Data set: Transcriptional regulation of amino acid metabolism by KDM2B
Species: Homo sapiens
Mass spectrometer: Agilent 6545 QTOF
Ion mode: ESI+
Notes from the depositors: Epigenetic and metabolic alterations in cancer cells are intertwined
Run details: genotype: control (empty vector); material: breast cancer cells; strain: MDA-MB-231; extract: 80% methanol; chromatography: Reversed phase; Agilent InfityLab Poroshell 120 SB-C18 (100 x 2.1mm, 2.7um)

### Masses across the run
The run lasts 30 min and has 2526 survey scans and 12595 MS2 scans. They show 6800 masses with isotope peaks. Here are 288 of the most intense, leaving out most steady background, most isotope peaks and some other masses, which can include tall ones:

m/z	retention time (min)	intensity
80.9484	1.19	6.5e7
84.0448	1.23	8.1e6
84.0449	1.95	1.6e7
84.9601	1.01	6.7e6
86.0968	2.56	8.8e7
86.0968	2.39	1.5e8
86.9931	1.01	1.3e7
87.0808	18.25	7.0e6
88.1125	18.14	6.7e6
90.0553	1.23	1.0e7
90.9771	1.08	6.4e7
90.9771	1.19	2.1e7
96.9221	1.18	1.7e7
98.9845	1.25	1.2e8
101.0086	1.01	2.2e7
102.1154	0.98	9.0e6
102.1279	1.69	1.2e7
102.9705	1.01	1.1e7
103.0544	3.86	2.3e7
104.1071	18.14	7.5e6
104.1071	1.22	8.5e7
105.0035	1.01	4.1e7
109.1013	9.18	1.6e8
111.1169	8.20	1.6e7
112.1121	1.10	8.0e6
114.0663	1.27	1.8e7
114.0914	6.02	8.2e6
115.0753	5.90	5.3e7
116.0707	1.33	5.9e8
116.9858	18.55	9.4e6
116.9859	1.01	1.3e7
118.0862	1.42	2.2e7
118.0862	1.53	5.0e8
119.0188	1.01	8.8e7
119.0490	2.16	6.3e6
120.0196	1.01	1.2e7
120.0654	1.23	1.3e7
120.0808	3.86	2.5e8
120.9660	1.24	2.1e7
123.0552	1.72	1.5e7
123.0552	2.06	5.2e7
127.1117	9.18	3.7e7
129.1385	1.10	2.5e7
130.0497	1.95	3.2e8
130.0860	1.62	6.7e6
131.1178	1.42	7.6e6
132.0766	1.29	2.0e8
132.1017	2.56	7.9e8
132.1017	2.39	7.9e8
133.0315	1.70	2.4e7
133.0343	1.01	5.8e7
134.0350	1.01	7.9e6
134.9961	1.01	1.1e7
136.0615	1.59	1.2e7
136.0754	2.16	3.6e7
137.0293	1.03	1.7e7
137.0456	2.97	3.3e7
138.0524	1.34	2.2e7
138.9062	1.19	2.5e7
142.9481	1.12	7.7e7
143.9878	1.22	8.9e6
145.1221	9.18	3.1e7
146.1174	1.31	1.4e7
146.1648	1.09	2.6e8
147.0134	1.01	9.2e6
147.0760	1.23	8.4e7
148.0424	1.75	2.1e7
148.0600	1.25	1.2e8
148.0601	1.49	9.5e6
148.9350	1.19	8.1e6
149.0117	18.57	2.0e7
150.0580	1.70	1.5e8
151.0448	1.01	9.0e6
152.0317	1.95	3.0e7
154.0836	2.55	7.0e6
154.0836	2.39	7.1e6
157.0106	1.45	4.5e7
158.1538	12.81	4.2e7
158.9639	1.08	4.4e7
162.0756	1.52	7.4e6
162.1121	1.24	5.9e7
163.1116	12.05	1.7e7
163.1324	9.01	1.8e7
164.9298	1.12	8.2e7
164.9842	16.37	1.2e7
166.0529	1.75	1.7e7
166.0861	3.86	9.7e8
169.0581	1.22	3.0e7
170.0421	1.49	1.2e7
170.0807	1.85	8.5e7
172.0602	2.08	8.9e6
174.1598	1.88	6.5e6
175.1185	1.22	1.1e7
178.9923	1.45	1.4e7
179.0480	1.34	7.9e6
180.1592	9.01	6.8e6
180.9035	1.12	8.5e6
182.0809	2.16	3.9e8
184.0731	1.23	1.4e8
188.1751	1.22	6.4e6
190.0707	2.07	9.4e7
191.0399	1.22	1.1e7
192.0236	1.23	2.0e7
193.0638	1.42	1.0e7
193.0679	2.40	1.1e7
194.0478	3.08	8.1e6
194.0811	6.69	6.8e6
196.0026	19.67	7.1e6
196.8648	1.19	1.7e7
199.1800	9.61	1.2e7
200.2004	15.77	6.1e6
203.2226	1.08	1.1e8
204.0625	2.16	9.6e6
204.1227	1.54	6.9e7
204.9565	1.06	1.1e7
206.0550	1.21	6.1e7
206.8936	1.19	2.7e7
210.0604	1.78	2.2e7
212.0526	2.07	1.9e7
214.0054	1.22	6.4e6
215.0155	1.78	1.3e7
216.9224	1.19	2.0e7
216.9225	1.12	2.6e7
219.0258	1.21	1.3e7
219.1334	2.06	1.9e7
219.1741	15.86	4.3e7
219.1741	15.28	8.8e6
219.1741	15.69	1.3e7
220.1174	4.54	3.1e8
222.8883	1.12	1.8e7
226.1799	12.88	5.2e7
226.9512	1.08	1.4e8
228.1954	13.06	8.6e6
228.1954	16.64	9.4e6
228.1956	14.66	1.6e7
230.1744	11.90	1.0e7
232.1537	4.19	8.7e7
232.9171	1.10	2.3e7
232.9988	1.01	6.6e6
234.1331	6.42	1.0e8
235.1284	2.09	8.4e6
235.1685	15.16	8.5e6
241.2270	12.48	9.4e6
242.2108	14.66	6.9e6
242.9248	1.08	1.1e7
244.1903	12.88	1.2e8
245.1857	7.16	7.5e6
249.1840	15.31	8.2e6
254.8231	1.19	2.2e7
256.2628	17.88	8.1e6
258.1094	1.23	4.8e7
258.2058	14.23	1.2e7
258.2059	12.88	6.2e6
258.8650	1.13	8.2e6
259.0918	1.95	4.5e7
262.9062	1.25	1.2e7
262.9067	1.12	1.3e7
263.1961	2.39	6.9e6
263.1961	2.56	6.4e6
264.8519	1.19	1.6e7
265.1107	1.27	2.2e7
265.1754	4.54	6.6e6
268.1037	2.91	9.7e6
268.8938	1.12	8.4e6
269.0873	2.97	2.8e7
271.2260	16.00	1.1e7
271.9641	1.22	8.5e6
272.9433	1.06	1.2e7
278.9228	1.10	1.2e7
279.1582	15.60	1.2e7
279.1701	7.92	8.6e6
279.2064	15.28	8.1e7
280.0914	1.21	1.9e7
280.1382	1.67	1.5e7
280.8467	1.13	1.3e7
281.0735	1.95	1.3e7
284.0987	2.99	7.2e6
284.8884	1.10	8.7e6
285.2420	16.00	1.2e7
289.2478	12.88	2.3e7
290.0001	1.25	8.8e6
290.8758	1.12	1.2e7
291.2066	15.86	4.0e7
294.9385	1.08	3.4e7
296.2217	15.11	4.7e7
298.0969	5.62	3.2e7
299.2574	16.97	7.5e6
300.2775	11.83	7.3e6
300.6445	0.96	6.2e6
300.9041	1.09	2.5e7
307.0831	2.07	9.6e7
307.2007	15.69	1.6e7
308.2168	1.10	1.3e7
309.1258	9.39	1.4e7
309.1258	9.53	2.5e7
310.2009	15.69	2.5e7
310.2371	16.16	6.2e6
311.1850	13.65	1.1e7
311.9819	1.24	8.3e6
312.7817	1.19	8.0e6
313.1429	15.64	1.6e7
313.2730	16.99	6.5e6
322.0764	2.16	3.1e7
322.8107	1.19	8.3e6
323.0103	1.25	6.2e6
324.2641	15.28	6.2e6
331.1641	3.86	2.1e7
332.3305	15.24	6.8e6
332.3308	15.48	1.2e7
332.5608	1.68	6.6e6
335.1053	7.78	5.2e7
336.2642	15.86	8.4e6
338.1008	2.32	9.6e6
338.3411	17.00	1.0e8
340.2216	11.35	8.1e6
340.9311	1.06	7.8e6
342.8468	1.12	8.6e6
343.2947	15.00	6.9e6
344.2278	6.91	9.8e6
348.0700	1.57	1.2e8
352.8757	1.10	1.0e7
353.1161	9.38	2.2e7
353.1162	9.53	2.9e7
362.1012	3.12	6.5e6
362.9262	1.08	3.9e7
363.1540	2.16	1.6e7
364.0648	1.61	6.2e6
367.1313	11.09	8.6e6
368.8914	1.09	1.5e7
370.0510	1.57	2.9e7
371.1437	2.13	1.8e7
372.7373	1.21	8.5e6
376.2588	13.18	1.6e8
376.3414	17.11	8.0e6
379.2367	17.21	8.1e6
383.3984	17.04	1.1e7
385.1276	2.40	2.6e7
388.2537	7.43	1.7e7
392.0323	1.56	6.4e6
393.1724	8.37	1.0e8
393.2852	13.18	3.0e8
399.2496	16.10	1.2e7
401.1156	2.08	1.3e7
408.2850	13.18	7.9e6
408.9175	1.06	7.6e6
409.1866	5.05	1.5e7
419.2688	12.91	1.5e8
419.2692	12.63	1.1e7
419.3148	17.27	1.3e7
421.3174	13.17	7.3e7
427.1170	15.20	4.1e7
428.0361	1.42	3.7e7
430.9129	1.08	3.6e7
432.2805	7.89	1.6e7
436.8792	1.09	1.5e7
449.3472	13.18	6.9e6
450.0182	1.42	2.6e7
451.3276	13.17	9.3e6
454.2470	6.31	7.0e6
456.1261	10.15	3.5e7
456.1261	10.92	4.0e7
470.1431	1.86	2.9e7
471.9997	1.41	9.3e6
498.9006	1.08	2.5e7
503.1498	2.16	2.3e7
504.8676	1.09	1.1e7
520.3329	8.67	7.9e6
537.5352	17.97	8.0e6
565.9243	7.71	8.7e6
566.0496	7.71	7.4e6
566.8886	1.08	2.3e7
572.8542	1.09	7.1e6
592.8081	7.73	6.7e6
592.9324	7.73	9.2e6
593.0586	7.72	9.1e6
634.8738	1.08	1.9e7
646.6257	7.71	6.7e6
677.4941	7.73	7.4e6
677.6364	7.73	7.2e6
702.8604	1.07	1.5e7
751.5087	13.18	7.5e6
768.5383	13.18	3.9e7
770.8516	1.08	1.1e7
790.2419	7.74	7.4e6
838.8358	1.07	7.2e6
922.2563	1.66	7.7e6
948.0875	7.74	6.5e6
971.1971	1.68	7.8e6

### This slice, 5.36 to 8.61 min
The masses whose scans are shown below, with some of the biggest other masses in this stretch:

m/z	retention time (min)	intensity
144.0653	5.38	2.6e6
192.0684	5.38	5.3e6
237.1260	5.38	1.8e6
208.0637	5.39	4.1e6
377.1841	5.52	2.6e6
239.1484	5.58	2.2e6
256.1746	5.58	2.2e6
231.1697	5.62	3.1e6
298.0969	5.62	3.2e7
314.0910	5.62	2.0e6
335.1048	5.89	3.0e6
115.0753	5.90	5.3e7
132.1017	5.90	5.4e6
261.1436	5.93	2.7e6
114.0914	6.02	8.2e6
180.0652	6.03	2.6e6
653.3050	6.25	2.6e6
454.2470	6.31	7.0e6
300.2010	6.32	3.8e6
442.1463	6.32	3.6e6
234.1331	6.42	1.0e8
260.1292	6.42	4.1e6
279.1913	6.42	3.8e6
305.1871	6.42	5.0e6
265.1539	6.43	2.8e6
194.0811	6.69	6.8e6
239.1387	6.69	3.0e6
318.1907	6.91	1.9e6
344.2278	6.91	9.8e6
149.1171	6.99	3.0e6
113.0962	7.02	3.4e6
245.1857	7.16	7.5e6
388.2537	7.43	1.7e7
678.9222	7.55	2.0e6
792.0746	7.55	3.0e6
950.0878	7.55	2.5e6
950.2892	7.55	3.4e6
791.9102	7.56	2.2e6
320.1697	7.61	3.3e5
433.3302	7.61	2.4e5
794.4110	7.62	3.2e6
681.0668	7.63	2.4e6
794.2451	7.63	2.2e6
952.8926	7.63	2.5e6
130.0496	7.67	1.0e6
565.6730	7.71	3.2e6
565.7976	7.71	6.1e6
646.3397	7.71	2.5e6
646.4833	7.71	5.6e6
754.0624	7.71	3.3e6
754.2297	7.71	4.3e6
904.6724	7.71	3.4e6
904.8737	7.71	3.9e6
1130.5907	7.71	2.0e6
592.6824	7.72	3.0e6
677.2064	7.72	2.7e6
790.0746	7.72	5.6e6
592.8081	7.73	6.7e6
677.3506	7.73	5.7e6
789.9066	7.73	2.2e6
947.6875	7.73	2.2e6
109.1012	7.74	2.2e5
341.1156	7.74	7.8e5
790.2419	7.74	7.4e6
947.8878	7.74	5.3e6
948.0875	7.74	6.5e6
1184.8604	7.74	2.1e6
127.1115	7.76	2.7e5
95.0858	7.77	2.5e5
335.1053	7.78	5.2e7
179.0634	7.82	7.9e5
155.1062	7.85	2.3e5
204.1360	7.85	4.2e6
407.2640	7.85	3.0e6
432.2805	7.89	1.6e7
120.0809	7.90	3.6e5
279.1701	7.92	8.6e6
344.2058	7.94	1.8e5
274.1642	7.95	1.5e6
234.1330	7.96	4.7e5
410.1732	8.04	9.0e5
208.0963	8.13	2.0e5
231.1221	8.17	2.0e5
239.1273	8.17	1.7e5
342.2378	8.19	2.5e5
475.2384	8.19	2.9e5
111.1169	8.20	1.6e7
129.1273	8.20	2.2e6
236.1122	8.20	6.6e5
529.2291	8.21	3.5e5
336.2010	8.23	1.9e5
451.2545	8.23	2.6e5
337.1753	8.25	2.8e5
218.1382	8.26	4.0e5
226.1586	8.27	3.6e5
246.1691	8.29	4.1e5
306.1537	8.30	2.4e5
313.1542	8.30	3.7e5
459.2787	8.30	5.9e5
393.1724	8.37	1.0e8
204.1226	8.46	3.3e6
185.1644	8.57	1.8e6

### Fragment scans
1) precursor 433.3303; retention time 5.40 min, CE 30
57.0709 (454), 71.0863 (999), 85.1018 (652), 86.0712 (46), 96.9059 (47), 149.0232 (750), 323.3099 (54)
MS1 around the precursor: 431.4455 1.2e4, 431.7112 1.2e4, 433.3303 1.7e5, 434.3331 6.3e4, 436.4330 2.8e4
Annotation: C27H45O4+; most likely C27H44O4 as [M+H]+. No structure assigned. Estimated probability 0.92.
Annotated peaks:
57.0709 = C4H9+
71.0863 = C5H11+
85.1018 = C6H13+
149.0232 = C8H5O3+
Ranked candidates for C27H44O4 [M+H]+:
0.14 CC(C)CCCCCCCOC(=O)c1ccccc1C(=O)OCCCCCCC(C)C
0.09 2-O-decyl 1-O-nonyl benzene-1,2-dicarboxylate, CCCCCCCCCCOC(=O)c1ccccc1C(=O)OCCCCCCCCC
0.77 something else

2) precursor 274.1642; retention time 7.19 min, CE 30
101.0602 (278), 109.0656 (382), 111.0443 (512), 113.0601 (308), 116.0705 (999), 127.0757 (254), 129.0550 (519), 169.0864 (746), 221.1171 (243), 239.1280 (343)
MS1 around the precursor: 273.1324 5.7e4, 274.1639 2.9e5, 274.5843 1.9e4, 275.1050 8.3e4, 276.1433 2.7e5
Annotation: Tentative composition C13H24NO5+. Estimated probability 0.87.
Annotated peaks:
101.0602 = C5H9O2+
109.0656 = C7H9O+
111.0443 = C6H7O2+
113.0601 = C6H9O2+
116.0705 = C5H10NO2+
127.0757 = C7H11O2+
129.0550 = C6H9O3+
169.0864 = C9H13O3+
221.1171 = C13H17O3+ (loss of 2 H2O + NH3)
239.1280 = C13H19O4+ (loss of H2O + NH3)

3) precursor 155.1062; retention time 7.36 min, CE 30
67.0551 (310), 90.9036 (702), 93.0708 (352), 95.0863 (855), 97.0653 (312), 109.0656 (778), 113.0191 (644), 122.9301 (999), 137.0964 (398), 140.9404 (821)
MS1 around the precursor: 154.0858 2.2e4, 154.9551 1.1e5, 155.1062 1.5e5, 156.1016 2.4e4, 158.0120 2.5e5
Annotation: C9H15O2+; most likely C9H14O2 as [M+H]+. No structure assigned. Estimated probability 0.75.
Annotated peaks:
67.0551 = C5H7+ (loss of C4H8O2)
93.0708 = C7H9+ (loss of C2H6O2)
95.0863 = C7H11+ (loss of C2H4O2)
97.0653 = C6H9O+ (loss of C3H6O)
109.0656 = C7H9O+ (loss of C2H6O)
137.0964 = C9H13O+ (loss of H2O)

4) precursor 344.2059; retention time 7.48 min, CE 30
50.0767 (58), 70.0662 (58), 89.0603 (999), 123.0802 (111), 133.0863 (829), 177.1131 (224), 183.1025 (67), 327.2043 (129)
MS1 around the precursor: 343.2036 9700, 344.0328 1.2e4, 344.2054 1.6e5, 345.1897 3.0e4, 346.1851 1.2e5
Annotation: Tentative composition C17H30NO6+. Estimated probability 0.87.
Annotated peaks:
70.0662 = C4H8N+
89.0603 = C4H9O2+
123.0802 = C8H11O+
133.0863 = C6H13O3+
177.1131 = C8H17O4+
183.1025 = C10H15O3+
327.2043 = C17H29NO5+•

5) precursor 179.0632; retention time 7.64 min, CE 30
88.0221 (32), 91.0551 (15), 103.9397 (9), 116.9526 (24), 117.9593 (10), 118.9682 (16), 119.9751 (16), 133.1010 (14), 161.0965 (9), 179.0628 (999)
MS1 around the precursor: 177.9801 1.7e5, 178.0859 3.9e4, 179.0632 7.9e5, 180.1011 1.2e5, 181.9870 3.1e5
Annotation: Likely inorganic or metal-containing ion. A better scan would help confirm this. Estimated probability 0.78.

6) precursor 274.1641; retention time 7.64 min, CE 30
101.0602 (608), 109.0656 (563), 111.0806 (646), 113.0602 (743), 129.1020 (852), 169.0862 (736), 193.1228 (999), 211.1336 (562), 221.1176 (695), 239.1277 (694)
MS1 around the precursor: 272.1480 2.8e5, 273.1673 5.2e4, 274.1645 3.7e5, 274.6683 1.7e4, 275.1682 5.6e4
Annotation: Tentative composition C13H24NO5+. Estimated probability 0.58.
Annotated peaks:
101.0602 = C5H9O2+
109.0656 = C7H9O+
111.0806 = C7H11O+
113.0602 = C6H9O2+
169.0862 = C9H13O3+
193.1228 = C12H17O2+
211.1336 = C12H19O3+ (loss of CH5NO2)
221.1176 = C13H17O3+ (loss of 2 H2O + NH3)
239.1277 = C13H19O4+ (loss of H2O + NH3)

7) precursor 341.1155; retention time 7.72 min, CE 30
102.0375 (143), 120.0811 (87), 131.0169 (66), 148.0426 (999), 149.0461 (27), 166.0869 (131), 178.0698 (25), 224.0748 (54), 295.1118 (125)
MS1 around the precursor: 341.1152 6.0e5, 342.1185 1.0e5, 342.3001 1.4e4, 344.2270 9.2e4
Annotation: C15H21N2O5S+; most likely C15H20N2O5S as [M+H]+. No structure assigned. Estimated probability 1.00. Class: Carboxylic acids and derivatives.
Annotated peaks:
102.0375 = C4H8NS+
120.0811 = C8H10N+
131.0169 = C5H7O2S+
148.0426 = C5H10NO2S+
166.0869 = C9H12NO2+
224.0748 = C11H14NO2S+
295.1118 = C14H19N2O3S+ (loss of CH2O2)
Ranked candidates for C15H20N2O5S [M+H]+:
0.07 CC(NC(CS)C(=O)O)C(=O)NC(Cc1ccccc1)C(=O)O (in silico)
0.06 CC(NC(CS)C(=O)NC(Cc1ccccc1)C(=O)O)C(=O)O (in silico)
0.87 something else

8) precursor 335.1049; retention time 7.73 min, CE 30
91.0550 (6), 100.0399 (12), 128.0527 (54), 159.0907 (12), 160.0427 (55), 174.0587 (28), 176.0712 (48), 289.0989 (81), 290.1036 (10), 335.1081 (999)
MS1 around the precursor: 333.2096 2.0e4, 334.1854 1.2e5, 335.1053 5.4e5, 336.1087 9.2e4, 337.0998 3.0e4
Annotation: [M+H]+, C16H18N2O4S, CC1(C)SC2C(NC(=O)Cc3ccccc3)C(=O)N2C1C(=O)O, Penicillin G [level 2] Stereochemistry is not determined.
Annotated peaks:
100.0399 = C4H6NO2+
128.0527 = C6H10NS+
160.0427 = C6H10NO2S+
174.0587 = C7H12NO2S+
176.0712 = C10H10NO2+
335.1081 = precursor

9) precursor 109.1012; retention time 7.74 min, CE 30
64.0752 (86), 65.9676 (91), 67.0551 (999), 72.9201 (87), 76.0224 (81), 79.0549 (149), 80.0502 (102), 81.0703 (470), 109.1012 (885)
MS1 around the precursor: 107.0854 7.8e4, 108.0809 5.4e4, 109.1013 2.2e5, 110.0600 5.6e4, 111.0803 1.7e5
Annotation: Ion formula C8H13+; adduct and structure open. Estimated probability 1.00.
Annotated peaks:
67.0551 = C5H7+ (loss of C3H6)
79.0549 = C6H7+ (loss of C2H6)
81.0703 = C6H9+ (loss of C2H4)
109.1012 = precursor

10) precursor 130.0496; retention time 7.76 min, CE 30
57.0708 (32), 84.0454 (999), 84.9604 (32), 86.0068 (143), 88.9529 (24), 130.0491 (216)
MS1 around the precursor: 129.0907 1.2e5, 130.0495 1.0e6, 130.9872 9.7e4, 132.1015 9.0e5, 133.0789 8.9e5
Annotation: Ion formula C5H8NO3+; adduct and structure open. Possibly formed in the source. Estimated probability 0.99.
Annotated peaks:
84.0454 = C4H6NO+ (loss of CH2O2)
130.0491 = precursor

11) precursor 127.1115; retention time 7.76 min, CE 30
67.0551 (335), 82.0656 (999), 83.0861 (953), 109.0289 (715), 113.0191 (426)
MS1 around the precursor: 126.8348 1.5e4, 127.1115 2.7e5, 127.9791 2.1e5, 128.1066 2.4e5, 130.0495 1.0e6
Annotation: C8H15O+; most likely C8H14O as [M+H]+. No structure assigned.

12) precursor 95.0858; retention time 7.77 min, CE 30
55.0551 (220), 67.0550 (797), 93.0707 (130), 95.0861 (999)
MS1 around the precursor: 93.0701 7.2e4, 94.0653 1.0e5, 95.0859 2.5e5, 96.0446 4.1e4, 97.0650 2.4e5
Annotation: Ion formula C7H11+; adduct and structure open. Estimated probability 0.99.
Annotated peaks:
55.0551 = C4H7+ (loss of C3H4)
67.0550 = C5H7+ (loss of C2H4)
95.0861 = precursor

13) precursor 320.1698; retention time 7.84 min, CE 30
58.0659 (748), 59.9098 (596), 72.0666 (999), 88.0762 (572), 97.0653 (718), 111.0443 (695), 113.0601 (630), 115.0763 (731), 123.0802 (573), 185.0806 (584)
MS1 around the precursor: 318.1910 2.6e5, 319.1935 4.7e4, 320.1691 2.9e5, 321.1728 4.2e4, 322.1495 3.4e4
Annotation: Tentative composition C14H26NO7+. The call may need more than this one scan. Estimated probability 0.64.
Annotated peaks:
97.0653 = C6H9O+
111.0443 = C6H7O2+
113.0601 = C6H9O2+
115.0763 = C6H11O2+
123.0802 = C8H11O+
185.0806 = C9H13O4+

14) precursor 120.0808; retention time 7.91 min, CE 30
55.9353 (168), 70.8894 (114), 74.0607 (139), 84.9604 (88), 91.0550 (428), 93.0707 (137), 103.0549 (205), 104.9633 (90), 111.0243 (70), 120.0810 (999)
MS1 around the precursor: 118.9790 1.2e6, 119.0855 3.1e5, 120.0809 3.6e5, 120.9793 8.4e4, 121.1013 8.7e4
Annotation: Ion formula C8H10N+; adduct and structure open.

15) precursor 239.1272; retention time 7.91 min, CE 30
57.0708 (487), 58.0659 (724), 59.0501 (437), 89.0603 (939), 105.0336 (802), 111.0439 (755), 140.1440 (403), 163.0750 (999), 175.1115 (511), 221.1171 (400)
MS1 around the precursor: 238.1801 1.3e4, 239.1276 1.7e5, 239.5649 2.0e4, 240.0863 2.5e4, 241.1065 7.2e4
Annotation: C13H19O4+; most likely C13H18O4 as [M+H]+. No structure assigned. Estimated probability 0.99.
Annotated peaks:
57.0708 = C4H9+
59.0501 = C3H7O+
89.0603 = C4H9O2+
105.0336 = C7H5O+
111.0439 = C6H7O2+
163.0750 = C10H11O2+ (loss of C3H8O2)
175.1115 = C12H15O+ (loss of CH2O2 + H2O)
221.1171 = C13H17O3+ (loss of H2O)

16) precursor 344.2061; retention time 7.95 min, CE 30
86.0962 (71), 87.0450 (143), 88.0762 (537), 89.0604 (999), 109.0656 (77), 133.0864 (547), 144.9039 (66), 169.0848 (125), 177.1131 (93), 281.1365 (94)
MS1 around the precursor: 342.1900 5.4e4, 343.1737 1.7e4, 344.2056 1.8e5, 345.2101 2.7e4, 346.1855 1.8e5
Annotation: Tentative composition C17H30NO6+. Estimated probability 0.74.
Annotated peaks:
87.0450 = C4H7O2+
89.0604 = C4H9O2+
109.0656 = C7H9O+
133.0864 = C6H13O3+
177.1131 = C8H17O4+

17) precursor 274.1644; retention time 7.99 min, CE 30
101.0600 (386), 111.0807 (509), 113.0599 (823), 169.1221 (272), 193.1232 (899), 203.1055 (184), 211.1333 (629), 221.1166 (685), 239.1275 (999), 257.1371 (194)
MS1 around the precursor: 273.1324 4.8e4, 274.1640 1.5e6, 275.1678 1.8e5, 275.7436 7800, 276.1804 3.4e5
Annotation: C13H24NO5+; most likely C13H20O5 as [M+NH4]+. No structure assigned. Estimated probability 0.98.
Annotated peaks:
101.0600 = C5H9O2+
111.0807 = C7H11O+
113.0599 = C6H9O2+
169.1221 = C10H17O2+
193.1232 = C12H17O2+
211.1333 = C12H19O3+ (loss of CH5NO2)
Ranked candidates for C13H20O5 [M+NH4]+:
0.37 CC1CC(C)(C2OC(=O)C(C)C(O)C2C)OC1=O
0.08 CC(=O)C1(C)CC2(O)CC(C)(C(C)=O)OC2(C)O1
0.55 something else

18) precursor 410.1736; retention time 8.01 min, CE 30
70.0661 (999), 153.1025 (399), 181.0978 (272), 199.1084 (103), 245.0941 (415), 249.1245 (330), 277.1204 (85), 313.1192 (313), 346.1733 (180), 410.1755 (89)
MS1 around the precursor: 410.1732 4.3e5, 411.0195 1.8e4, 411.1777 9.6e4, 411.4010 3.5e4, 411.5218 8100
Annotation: C19H28N3O5S+; most likely C19H27N3O5S as [M+H]+. No structure assigned. Estimated probability 0.99.
Annotated peaks:
70.0661 = C4H8N+
153.1025 = C8H13N2O+
181.0978 = C9H13N2O2+
199.1084 = C9H15N2O3+
249.1245 = C13H17N2O3+
313.1192 = C17H17N2O4+
410.1755 = precursor
Ranked candidates for C19H27N3O5S [M+H]+:
0.22 CS(=O)CCC(NC(=O)C1CCCN1)C(=O)NC(Cc1ccccc1)C(=O)O (in silico)
0.78 something else

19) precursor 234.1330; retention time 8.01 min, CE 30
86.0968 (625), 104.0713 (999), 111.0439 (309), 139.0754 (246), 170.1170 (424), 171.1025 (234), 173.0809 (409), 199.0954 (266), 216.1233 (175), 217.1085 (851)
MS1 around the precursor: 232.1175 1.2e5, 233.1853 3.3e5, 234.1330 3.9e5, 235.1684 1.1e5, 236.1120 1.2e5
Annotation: Ion formula C10H20NO5+; adduct and structure open. Estimated probability 1.00.
Annotated peaks:
111.0439 = C6H7O2+
139.0754 = C8H11O2+
171.1025 = C9H15O3+ (loss of CH5NO2)
173.0809 = C8H13O4+ (loss of C2H7NO)
216.1233 = C10H18NO4+ (loss of H2O)
217.1085 = C10H17O5+ (loss of NH3)

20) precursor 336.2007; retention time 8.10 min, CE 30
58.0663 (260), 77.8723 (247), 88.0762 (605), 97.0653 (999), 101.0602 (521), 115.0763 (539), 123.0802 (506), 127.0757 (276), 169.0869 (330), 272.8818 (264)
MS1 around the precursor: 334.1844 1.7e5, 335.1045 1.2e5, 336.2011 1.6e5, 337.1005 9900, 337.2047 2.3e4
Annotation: Ion formula C15H30NO7+; adduct and structure open. Estimated probability 0.97.
Annotated peaks:
97.0653 = C6H9O+
101.0602 = C5H9O2+
115.0763 = C6H11O2+
123.0802 = C8H11O+
127.0757 = C7H11O2+
169.0869 = C9H13O3+

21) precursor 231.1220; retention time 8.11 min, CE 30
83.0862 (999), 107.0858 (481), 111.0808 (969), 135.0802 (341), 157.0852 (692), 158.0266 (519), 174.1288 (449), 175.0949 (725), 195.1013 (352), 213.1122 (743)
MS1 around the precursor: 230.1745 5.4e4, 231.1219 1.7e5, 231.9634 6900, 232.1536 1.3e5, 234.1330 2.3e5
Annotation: Ion formula C11H19O5+; adduct and structure open. Estimated probability 0.99.
Annotated peaks:
83.0862 = C6H11+
107.0858 = C8H11+
111.0808 = C7H11O+
135.0802 = C9H11O+
195.1013 = C11H15O3+ (loss of 2 H2O)
213.1122 = C11H17O4+ (loss of H2O)
Ranked candidates for C11H18O5 [M+H]+:
0.15 8-(oxiran-2-ylmethoxy)-8-oxooctanoic acid, O=C(O)CCCCCCC(=O)OCC1CO1
0.85 something else

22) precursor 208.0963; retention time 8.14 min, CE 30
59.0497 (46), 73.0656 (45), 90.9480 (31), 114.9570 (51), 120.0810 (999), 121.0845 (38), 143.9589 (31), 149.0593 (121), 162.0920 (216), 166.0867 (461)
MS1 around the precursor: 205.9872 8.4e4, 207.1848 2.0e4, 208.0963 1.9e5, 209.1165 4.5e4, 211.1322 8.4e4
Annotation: Likely N-acetylphenylalanine, CC(=O)NC(Cc1ccccc1)C(=O)O (C11H13NO3, [M+H]+). Estimated probability 0.89.
Annotated peaks:
59.0497 = C3H7O+
73.0656 = C4H9O+
120.0810 = C8H10N+ phenylalanine immonium
149.0593 = C9H9O2+ (*C(Cc1ccccc1)C(=O)O)
162.0920 = C10H12NO+ (loss of CH2O2)
166.0867 = C9H12NO2+ (loss of C2H2O)
Ranked candidates for C11H13NO3 [M+H]+:
0.89 N-acetylphenylalanine, CC(=O)NC(Cc1ccccc1)C(=O)O
0.11 something else

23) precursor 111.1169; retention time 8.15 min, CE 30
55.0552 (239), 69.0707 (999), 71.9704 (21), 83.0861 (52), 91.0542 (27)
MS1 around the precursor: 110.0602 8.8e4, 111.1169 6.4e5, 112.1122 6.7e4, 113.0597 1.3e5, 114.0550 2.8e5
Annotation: Ion formula C8H15+; adduct and structure open. Estimated probability 1.00.
Annotated peaks:
55.0552 = C4H7+ (loss of C4H8)
69.0707 = C5H9+ (loss of C3H6)
83.0861 = C6H11+ (loss of C2H4)

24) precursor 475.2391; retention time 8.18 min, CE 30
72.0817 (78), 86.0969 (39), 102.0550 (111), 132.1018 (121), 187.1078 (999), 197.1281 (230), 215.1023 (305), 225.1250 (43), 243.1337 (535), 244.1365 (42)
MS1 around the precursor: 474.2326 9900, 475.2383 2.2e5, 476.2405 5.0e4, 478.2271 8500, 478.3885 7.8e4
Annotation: Ion formula C20H35N4O9+; adduct and structure open. Estimated probability 0.98. Class: Polypeptides.
Annotated peaks:
72.0817 = C4H10N+
102.0550 = C4H8NO2+
132.1018 = C6H14NO2+
187.1078 = C8H15N2O3+
215.1023 = C9H15N2O4+
225.1250 = C11H17N2O3+

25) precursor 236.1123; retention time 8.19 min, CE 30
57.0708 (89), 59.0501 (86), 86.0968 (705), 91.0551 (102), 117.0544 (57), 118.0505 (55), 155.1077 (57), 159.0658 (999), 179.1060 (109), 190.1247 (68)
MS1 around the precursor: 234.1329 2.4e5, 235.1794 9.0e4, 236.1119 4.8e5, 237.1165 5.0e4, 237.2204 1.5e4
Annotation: Ion formula C9H18NO6+; adduct and structure open. Estimated probability 0.94.
Annotated peaks:
57.0708 = C4H9+
59.0501 = C3H7O+
91.0551 = C7H7+
117.0544 = C5H9O3+
159.0658 = C7H11O4+ (loss of C2H7NO2)

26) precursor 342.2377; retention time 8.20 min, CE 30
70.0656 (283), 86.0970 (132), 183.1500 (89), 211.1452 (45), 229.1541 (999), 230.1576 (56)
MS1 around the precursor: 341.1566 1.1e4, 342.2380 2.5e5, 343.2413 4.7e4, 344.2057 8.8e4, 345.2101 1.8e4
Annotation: Neutral formula C17H31N3O4 ([M+H]+); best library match diprotin A, SMILES CCC(C)C(N)C(=O)N1CCCC1C(=O)NC(C(=O)O)C(C)CC. Isomers are not excluded.
Annotated peaks:
70.0656 = C4H8N+
86.0970 = C5H12N+
183.1500 = C10H19N2O+
211.1452 = C11H19N2O2+

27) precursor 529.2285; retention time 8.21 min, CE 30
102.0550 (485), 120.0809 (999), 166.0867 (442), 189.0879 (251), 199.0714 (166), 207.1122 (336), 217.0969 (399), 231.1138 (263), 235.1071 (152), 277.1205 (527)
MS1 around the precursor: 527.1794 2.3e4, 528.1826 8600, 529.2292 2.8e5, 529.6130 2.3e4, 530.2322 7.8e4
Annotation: C26H33N4O8+; most likely C26H32N4O8 as [M+H]+. No structure assigned. Estimated probability 0.97.
Annotated peaks:
102.0550 = C4H8NO2+
120.0809 = C8H10N+
166.0867 = C9H12NO2+
189.0879 = C7H13N2O4+
199.0714 = C8H11N2O4+
217.0969 = C12H13N2O2+
231.1138 = C13H15N2O2+
Ranked candidates for C26H32N4O8 [M+H]+:
0.07 NC(Cc1ccccc1)C(=O)NC(CO)C(=O)NC(CCC(=O)O)C(=O)NC(Cc1ccccc1)C(=O)O (in silico)
0.04 NC(CCC(=O)O)C(=O)NC(Cc1ccccc1)C(=O)NC(CO)C(=O)NC(Cc1ccccc1)C(=O)O (in silico)
0.03 NC(Cc1ccccc1)C(=O)NC(CCC(=O)O)C(=O)NC(CO)C(=O)NC(Cc1ccccc1)C(=O)O (in silico)
0.86 something else

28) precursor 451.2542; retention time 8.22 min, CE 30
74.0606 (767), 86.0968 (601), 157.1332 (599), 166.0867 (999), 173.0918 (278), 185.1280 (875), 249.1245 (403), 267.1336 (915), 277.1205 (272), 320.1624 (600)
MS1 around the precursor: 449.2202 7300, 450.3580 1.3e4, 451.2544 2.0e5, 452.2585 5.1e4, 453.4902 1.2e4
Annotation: C22H35N4O6+; most likely C22H34N4O6 as [M+H]+. No structure assigned. Estimated probability 1.00.
Annotated peaks:
74.0606 = C3H8NO+
86.0968 = C5H12N+
157.1332 = C8H17N2O+
166.0867 = C9H12NO2+
173.0918 = C7H13N2O3+
249.1245 = C13H17N2O3+
320.1624 = C16H22N3O4+

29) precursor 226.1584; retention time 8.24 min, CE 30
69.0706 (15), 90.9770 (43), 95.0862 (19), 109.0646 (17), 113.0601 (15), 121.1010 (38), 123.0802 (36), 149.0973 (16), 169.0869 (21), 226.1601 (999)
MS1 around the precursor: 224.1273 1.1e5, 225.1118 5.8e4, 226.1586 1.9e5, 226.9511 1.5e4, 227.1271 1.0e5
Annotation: Tentative composition C16H20N+.

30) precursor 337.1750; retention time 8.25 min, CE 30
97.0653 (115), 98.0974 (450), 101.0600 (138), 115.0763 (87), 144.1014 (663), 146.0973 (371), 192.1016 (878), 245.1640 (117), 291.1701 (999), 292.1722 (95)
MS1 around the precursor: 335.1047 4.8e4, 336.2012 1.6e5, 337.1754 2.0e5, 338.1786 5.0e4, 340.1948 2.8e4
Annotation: C17H25N2O5+; most likely C17H24N2O5 as [M+H]+. No structure assigned. Estimated probability 1.00. Class: Carboxylic acids and derivatives.
Annotated peaks:
97.0653 = C6H9O+
98.0974 = C6H12N+
101.0600 = C5H9O2+
115.0763 = C6H11O2+
144.1014 = C7H14NO2+
146.0973 = C10H12N+
192.1016 = C11H14NO2+
Ranked candidates for C17H24N2O5 [M+H]+:
0.11 CC(NC(Cc1ccccc1)C(=O)O)C(=O)NC(C(=O)O)C(C)C (in silico)
0.04 CC(NC(C(=O)O)C(C)C)C(=O)NC(Cc1ccccc1)C(=O)O (in silico)
0.85 something else

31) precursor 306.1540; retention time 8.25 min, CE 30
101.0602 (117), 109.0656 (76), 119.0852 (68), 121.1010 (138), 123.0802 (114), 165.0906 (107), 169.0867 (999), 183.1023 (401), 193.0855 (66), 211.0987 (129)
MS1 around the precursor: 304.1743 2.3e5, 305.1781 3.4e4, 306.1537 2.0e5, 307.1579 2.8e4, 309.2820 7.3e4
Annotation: C13H24NO7+; most likely C13H20O7 as [M+NH4]+. No structure assigned. Estimated probability 0.97.
Annotated peaks:
101.0602 = C5H9O2+
109.0656 = C7H9O+
119.0852 = C9H11+
121.1010 = C9H13+
123.0802 = C8H11O+
165.0906 = C10H13O2+
169.0867 = C9H13O3+
183.1023 = C10H15O3+

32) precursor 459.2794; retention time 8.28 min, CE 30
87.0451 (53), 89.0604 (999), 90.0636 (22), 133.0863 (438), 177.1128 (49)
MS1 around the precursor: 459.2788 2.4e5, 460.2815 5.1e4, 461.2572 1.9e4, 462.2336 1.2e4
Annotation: C20H42O11, seen as [M+H]+; assigned to decaethylene glycol, OCCOCCOCCOCCOCCOCCOCCOCCOCCOCCO. Estimated probability 0.92.
Annotated peaks:
87.0451 = C4H7O2+
89.0604 = C4H9O2+ (*CCOCCO)
133.0863 = C6H13O3+ (*CCOCCOCCO)
177.1128 = C8H17O4+ (*CCOCCOCCOCCO)
Ranked candidates for C20H42O11 [M+H]+:
0.92 decaethylene glycol, OCCOCCOCCOCCOCCOCCOCCOCCOCCOCCO
0.08 something else

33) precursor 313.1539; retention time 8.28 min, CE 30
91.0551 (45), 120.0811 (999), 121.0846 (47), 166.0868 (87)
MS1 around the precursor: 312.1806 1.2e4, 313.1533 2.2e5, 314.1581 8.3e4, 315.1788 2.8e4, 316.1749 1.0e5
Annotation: [M+H]+ of C18H20N2O3: Phe-Phe, NC(Cc1ccccc1)C(=O)NC(Cc1ccccc1)C(=O)O, or an isomer much like it. Estimated probability 0.95.
Annotated peaks:
91.0551 = C7H7+
120.0811 = C8H10N+
166.0868 = C9H12NO2+

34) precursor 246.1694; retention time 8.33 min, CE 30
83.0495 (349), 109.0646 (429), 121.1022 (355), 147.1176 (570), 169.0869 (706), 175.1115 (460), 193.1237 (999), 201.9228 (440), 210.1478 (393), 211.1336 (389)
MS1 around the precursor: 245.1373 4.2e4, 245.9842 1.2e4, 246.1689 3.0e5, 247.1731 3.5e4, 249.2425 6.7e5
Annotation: Ion formula C12H24NO4+; adduct and structure open. Estimated probability 0.99.
Annotated peaks:
83.0495 = C5H7O+
109.0646 = C7H9O+
121.1022 = C9H13+
147.1176 = C11H15+
169.0869 = C9H13O3+
175.1115 = C12H15O+
193.1237 = C12H17O2+ (loss of 2 H2O + NH3)
211.1336 = C12H19O3+ (loss of H2O + NH3)

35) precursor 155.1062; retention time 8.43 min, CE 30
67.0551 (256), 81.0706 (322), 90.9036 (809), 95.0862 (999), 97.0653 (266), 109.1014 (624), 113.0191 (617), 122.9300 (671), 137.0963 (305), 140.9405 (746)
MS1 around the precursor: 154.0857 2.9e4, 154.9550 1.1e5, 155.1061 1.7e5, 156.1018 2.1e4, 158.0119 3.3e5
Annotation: C9H15O2+; most likely C9H14O2 as [M+H]+. No structure assigned. Estimated probability 0.88.
Annotated peaks:
67.0551 = C5H7+ (loss of C4H8O2)
81.0706 = C6H9+ (loss of C3H6O2)
95.0862 = C7H11+ (loss of C2H4O2)
97.0653 = C6H9O+ (loss of C3H6O)
109.1014 = C8H13+ (loss of CH2O2)
137.0963 = C9H13O+ (loss of H2O)

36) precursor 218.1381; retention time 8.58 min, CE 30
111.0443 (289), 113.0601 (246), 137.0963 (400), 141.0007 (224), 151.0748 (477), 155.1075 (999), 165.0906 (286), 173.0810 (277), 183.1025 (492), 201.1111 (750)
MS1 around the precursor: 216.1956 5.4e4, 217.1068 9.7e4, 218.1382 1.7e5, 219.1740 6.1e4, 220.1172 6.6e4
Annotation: C10H20NO4+; most likely C10H16O4 as [M+NH4]+. No structure assigned. Estimated probability 0.97.
Annotated peaks:
111.0443 = C6H7O2+
113.0601 = C6H9O2+
137.0963 = C9H13O+
151.0748 = C9H11O2+
155.1075 = C9H15O2+ (loss of CH5NO2)
165.0906 = C10H13O2+ (loss of 2 H2O + NH3)
173.0810 = C8H13O4+ (loss of C2H7N)
183.1025 = C10H15O3+ (loss of H2O + NH3)
Ranked candidates for C10H16O4 [M+NH4]+:
0.36 Camphoric acid, CC1(C(=O)O)CCC(C(=O)O)C1(C)C
0.05 5,7-dioxodecanoic acid, CCCC(=O)CC(=O)CCCC(=O)O
0.03 2-[1-(carboxymethyl)cyclohexyl]acetic acid, O=C(O)CC1(CC(=O)O)CCCCC1
0.56 something else

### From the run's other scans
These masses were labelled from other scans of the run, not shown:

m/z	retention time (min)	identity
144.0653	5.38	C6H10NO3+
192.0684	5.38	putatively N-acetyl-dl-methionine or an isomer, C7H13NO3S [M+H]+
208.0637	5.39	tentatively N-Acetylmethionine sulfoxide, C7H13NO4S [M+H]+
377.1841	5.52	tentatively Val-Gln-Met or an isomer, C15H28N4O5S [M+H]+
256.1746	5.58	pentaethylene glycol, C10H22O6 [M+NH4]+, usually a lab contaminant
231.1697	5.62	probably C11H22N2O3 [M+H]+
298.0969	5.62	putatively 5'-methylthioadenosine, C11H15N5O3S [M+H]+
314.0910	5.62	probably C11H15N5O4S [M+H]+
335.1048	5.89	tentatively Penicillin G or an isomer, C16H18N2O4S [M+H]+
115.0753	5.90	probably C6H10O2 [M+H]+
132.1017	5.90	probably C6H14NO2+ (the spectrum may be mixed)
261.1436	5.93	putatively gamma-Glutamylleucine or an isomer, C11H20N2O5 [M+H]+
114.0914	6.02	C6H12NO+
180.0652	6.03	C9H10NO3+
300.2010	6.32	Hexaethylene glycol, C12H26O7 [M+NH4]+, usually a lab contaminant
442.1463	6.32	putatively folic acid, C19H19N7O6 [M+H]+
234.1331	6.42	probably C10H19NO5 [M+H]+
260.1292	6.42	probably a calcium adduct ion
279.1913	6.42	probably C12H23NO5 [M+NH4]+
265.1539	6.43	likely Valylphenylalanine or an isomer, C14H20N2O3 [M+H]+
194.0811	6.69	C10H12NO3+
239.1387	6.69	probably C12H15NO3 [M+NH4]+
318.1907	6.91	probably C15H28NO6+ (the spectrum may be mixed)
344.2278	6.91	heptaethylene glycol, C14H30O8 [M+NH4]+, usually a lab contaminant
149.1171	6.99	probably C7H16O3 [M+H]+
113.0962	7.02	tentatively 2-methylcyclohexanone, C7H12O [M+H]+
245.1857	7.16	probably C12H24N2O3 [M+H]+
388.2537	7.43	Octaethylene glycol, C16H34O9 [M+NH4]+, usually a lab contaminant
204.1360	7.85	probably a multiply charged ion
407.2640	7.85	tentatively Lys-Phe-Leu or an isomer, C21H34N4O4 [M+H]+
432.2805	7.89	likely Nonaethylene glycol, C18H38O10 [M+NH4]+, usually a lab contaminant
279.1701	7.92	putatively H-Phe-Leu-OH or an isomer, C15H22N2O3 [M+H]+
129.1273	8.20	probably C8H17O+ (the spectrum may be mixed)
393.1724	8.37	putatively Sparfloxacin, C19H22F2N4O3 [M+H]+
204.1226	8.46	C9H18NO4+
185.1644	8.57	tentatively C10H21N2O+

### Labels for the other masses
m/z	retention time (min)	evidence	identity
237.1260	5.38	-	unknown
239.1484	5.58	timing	probably [M+H]+ of the molecule that gives 256.1746 (pentaethylene glycol), usually a lab contaminant
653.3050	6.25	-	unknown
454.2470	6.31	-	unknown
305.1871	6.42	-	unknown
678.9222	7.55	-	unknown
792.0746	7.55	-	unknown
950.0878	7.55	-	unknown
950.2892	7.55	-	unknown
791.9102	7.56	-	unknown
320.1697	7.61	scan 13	tentatively C14H26NO7+
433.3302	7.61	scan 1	probably C27H44O4 [M+H]+
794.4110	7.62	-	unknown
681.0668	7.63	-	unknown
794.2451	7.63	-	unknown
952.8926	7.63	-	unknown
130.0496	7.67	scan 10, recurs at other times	C5H8NO3+ (perhaps background, or a peak's tail)
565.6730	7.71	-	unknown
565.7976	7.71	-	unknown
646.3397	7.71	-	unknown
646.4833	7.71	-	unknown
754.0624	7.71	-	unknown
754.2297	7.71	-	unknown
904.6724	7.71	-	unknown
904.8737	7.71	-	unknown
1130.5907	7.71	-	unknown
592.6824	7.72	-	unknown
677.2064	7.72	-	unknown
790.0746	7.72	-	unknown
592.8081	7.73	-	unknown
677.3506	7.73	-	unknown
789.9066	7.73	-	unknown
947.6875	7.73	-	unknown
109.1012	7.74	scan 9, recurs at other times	C8H13+ (perhaps background, or a peak's tail)
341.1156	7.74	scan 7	probably C15H20N2O5S [M+H]+
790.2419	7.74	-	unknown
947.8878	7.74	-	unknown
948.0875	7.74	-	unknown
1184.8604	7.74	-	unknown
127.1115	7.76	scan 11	probably C8H14O [M+H]+
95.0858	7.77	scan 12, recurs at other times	C7H11+ (perhaps background, or a peak's tail)
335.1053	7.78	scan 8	putatively Penicillin G, C16H18N2O4S [M+H]+
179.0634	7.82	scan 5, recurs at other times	probably an inorganic or metal-containing ion (perhaps background, or a peak's tail)
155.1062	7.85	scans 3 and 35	probably C9H14O2 [M+H]+
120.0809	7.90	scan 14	probably C8H10N+
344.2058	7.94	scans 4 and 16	tentatively C17H30NO6+
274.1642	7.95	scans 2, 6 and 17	probably C13H20O5 [M+NH4]+
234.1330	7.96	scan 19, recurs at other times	C10H20NO5+ (perhaps background, or a peak's tail)
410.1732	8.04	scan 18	probably C19H27N3O5S [M+H]+
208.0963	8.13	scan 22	likely N-acetylphenylalanine, C11H13NO3 [M+H]+
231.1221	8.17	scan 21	C11H19O5+
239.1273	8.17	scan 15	probably C13H18O4 [M+H]+
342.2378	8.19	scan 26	putatively diprotin A or an isomer, C17H31N3O4 [M+H]+
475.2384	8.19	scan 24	C20H35N4O9+
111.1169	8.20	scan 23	C8H15+
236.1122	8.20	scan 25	C9H18NO6+
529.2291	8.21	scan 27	probably C26H32N4O8 [M+H]+
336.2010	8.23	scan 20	C15H30NO7+
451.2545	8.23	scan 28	probably C22H34N4O6 [M+H]+
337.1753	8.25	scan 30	probably C17H24N2O5 [M+H]+
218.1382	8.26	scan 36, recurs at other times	probably C10H16O4 [M+NH4]+ (perhaps background, or a peak's tail)
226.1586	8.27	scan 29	tentatively C16H20N+
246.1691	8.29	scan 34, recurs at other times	C12H24NO4+ (perhaps background, or a peak's tail)
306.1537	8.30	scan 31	probably C13H20O7 [M+NH4]+
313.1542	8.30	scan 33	Phe-Phe or an isomer, C18H20N2O3 [M+H]+
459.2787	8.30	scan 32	decaethylene glycol, C20H42O11 [M+H]+, usually a lab contaminant

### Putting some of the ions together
- At 5.58 min, 2 masses probably come from one molecule, pentaethylene glycol (C10H22O6), usually a lab contaminant: 256.1746 [M+NH4]+ and 239.1484 [M+H]+.